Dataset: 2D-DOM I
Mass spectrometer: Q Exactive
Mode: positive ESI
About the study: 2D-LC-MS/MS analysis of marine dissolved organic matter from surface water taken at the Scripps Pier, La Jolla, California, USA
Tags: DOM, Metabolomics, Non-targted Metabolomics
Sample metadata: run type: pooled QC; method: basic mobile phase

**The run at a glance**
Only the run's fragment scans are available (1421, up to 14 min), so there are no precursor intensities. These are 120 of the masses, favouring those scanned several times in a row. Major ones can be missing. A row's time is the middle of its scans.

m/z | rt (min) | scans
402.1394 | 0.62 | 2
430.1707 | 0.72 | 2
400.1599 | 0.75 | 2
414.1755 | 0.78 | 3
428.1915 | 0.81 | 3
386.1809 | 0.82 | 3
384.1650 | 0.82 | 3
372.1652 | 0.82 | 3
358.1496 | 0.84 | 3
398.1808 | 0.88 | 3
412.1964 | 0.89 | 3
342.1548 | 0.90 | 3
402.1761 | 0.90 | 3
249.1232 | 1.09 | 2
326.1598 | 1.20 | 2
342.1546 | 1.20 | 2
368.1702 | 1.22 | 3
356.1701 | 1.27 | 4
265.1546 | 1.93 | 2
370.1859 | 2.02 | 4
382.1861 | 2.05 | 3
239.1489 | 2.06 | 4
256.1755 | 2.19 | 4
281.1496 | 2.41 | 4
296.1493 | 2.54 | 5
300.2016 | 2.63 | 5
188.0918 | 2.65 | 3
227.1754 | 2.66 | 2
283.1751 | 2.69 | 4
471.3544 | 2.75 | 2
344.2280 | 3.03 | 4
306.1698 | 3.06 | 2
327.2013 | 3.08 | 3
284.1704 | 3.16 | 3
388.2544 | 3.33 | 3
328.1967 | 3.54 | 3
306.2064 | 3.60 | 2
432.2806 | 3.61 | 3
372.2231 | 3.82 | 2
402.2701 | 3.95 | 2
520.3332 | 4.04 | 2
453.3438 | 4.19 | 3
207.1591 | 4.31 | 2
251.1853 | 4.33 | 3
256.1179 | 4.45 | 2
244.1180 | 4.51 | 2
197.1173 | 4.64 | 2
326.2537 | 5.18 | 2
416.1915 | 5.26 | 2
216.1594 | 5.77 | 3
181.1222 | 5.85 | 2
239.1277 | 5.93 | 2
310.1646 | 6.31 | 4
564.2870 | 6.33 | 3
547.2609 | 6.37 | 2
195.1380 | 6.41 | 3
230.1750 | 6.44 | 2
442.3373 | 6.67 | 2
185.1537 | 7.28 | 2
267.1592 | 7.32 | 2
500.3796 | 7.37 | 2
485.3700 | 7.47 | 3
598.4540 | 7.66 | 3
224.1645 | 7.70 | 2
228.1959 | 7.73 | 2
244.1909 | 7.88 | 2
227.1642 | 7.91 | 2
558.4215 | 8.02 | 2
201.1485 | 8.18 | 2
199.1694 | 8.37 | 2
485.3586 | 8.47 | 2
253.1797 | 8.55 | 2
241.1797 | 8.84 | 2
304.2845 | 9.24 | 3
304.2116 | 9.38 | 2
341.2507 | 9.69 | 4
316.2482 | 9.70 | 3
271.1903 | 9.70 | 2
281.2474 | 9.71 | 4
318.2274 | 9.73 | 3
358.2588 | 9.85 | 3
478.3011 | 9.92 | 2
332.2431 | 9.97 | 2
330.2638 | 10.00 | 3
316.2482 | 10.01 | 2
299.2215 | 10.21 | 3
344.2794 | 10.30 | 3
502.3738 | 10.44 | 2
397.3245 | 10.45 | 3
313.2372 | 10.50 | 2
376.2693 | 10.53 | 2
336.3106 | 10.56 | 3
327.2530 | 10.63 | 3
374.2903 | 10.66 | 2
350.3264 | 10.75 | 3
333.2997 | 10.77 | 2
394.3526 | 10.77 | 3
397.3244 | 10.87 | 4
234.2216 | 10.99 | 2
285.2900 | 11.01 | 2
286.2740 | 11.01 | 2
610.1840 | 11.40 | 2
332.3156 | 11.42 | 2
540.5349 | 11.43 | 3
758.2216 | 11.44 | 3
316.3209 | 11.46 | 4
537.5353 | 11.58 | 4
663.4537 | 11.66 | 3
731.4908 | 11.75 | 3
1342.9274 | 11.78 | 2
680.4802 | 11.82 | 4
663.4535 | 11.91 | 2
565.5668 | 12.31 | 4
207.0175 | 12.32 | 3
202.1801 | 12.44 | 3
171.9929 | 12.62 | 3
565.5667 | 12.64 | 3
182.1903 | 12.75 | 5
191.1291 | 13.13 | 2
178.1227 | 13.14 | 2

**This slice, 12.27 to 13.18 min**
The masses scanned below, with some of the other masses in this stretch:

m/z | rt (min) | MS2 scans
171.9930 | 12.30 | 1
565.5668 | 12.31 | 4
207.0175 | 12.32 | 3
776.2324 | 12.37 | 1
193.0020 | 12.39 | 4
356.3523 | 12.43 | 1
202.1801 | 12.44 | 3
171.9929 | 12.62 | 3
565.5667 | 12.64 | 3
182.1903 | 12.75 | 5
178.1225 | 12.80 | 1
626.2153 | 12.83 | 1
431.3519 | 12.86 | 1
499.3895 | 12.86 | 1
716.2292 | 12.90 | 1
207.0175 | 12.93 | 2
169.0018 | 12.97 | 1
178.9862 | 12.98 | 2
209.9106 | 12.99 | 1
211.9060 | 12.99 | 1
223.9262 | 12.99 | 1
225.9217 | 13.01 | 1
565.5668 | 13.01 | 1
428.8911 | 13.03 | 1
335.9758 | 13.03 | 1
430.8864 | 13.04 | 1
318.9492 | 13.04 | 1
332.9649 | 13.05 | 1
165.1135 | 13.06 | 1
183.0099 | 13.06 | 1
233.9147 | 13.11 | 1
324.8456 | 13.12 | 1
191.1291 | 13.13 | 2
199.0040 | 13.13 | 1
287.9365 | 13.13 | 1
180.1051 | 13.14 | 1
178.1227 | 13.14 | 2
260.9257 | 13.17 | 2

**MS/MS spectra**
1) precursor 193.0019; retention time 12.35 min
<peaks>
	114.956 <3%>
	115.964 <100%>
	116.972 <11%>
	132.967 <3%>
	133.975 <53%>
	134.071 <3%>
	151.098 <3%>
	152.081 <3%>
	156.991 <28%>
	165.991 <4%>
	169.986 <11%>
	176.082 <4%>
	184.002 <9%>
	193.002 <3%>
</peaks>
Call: Reads as inorganic or metal-containing ion. (p = 0.80)

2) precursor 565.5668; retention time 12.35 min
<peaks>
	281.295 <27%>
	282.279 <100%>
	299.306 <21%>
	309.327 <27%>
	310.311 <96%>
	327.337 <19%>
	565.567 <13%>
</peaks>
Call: Likely N-[2-(hexadecanoylamino)ethyl]octadecanamide, CCCCCCCCCCCCCCCCCC(=O)NCCNC(=O)CCCCCCCCCCCCCCC or a close isomer (C36H72N2O2, [M+H]+). (p = 0.73). Likely class: Fatty Acyls.
Fragment ions:
  281.295 = C18H37N2+
  282.279 = C18H36NO+
  299.306 = C18H39N2O+
  309.327 = C20H41N2+
  310.311 = C20H40NO+
  327.337 = C20H43N2O+
  565.567 = C36H73N2O2+ precursor

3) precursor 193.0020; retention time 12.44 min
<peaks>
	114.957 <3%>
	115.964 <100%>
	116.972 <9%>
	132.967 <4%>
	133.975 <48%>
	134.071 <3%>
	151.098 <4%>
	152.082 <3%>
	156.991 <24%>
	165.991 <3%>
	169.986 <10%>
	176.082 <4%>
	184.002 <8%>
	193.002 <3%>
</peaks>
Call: Reads as inorganic or metal-containing ion. (p = 0.80)

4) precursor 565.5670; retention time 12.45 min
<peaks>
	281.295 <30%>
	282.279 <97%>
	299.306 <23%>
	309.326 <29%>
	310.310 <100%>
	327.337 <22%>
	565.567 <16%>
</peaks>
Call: Likely N-[2-(hexadecanoylamino)ethyl]octadecanamide, CCCCCCCCCCCCCCCCCC(=O)NCCNC(=O)CCCCCCCCCCCCCCC or a close isomer (C36H72N2O2, [M+H]+). (p = 0.73). Likely class: Fatty Acyls.
Fragment ions:
  281.295 = C18H37N2+
  282.279 = C18H36NO+
  299.306 = C18H39N2O+
  309.326 = C20H41N2+
  310.310 = C20H40NO+
  327.337 = C20H43N2O+
  565.567 = C36H73N2O2+ precursor

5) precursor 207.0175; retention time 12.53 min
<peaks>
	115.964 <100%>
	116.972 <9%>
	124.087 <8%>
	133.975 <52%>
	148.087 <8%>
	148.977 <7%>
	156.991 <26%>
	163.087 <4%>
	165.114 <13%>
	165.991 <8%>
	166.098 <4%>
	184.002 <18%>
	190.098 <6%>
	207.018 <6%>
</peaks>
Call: Unknown.

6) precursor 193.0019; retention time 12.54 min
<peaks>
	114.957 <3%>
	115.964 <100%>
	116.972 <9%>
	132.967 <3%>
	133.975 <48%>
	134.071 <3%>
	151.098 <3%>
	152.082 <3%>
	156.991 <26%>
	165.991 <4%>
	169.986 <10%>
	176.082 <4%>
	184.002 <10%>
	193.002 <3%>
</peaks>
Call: Reads as inorganic or metal-containing ion. (p = 0.80)

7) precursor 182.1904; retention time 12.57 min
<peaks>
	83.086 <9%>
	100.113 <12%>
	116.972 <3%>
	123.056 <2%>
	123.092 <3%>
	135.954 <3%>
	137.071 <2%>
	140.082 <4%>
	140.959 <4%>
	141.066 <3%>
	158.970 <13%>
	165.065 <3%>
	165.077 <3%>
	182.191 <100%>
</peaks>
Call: The ion is C12H24N+.

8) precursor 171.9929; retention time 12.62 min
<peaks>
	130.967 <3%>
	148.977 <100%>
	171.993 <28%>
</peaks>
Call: Reads as inorganic or metal-containing ion. (p = 0.65)

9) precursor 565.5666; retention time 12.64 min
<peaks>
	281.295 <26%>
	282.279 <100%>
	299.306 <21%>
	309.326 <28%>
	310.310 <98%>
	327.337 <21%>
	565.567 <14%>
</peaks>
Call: Likely N-[2-(hexadecanoylamino)ethyl]octadecanamide, CCCCCCCCCCCCCCCCCC(=O)NCCNC(=O)CCCCCCCCCCCCCCC or a close isomer (C36H72N2O2, [M+H]+). (p = 0.73). Likely class: Fatty Acyls.
Fragment ions:
  281.295 = C18H37N2+
  282.279 = C18H36NO+
  299.306 = C18H39N2O+
  309.326 = C20H41N2+
  310.310 = C20H40NO+
  327.337 = C20H43N2O+
  565.567 = C36H73N2O2+ precursor

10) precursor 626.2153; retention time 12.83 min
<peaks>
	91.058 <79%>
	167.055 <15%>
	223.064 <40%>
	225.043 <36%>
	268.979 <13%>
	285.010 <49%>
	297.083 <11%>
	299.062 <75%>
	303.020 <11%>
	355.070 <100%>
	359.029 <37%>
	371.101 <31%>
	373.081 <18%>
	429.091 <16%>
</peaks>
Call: Reads as siloxane background ion. (p = 0.95)

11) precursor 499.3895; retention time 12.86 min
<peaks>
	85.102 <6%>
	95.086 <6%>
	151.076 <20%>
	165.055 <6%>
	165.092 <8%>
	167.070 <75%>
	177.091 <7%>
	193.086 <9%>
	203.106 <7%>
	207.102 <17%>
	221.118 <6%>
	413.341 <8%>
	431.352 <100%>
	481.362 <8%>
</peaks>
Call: Small ions: 95.086 C7H11+, 85.102 C6H13+.

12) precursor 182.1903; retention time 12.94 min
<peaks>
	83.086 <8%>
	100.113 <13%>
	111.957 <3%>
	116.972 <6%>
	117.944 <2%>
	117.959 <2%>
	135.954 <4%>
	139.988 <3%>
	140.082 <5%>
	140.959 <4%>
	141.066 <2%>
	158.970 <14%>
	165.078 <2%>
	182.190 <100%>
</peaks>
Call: The ion is C12H24N+.

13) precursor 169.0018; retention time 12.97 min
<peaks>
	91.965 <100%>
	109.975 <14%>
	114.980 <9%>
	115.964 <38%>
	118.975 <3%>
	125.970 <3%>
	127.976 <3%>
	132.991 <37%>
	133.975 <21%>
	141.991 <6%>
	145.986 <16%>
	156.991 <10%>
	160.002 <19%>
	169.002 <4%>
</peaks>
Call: Reads as inorganic or metal-containing ion. (p = 0.80)

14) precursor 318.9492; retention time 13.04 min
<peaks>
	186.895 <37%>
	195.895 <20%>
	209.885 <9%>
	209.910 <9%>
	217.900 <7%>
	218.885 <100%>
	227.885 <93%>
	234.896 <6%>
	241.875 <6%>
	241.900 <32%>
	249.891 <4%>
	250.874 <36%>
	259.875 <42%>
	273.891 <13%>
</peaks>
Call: Reads as inorganic or metal-containing ion. (p = 0.65)

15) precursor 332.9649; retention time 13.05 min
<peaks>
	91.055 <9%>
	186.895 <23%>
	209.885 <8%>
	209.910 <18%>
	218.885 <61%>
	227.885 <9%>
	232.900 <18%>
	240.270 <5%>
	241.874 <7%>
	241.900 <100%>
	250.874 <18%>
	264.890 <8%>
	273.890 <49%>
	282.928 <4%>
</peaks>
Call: Reads as inorganic or metal-containing ion. (p = 0.65)

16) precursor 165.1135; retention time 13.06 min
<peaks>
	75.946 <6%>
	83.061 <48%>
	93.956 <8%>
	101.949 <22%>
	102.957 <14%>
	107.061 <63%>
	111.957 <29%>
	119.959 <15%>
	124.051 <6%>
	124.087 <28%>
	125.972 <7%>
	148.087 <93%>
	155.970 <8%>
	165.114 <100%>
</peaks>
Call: The ion is C8H13N4+. A better scan would help confirm this. (p = 0.95).
Fragment ions:
  83.061 = C4H7N2+ loss of C4H6N2
  107.061 = C6H7N2+ loss of C2H6N2
  124.087 = C6H10N3+ loss of C2H3N
  148.087 = C8H10N3+ loss of NH3
  165.114 = C8H13N4+ precursor

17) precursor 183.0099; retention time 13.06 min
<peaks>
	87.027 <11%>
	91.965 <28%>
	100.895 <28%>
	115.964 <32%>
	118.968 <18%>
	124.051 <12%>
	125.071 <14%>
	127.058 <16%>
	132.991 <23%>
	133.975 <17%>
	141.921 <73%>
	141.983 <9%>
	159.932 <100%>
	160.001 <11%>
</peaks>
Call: Not annotated.

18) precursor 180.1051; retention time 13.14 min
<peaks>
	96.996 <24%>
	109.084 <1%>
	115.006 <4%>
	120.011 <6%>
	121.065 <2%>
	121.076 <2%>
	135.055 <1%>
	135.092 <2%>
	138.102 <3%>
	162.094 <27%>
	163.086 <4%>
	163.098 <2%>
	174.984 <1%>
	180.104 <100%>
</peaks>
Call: Precursor loses H2O to 162.094.

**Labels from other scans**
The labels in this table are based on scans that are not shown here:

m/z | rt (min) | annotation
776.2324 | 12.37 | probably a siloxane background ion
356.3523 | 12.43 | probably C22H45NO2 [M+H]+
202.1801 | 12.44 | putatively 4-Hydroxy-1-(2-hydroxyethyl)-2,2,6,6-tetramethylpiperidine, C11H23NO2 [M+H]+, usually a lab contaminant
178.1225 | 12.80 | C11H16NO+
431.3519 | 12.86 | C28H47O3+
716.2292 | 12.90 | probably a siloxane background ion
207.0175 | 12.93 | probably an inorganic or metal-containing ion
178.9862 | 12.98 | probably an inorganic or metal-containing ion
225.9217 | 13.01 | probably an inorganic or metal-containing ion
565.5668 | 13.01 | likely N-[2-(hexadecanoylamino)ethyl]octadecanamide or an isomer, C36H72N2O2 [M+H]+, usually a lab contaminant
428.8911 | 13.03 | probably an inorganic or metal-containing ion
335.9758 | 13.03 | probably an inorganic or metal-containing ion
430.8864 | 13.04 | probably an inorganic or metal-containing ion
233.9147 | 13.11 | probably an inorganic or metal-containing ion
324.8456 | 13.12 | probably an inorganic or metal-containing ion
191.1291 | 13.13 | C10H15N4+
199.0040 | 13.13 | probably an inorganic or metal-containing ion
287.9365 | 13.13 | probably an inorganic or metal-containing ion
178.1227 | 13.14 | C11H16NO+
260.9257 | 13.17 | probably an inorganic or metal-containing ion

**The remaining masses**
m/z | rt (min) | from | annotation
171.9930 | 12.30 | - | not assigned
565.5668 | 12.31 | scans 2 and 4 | likely N-[2-(hexadecanoylamino)ethyl]octadecanamide or an isomer, C36H72N2O2 [M+H]+, usually a lab contaminant
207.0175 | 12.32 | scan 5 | not assigned
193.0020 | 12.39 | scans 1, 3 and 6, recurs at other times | probably an inorganic or metal-containing ion (perhaps background, or a peak's tail)
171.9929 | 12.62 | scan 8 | probably an inorganic or metal-containing ion
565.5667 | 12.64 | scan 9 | likely N-[2-(hexadecanoylamino)ethyl]octadecanamide or an isomer, C36H72N2O2 [M+H]+, usually a lab contaminant
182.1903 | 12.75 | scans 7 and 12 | probably C12H24N+
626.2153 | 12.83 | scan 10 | probably a siloxane background ion
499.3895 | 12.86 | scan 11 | not assigned
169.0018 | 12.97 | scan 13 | probably an inorganic or metal-containing ion
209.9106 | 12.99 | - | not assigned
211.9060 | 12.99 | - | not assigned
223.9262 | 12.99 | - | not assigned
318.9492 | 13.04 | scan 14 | probably an inorganic or metal-containing ion
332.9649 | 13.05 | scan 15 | probably an inorganic or metal-containing ion
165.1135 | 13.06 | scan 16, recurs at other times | probably C8H13N4+ (perhaps background, or a peak's tail)
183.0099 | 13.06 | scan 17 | not assigned
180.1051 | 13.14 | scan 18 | not assigned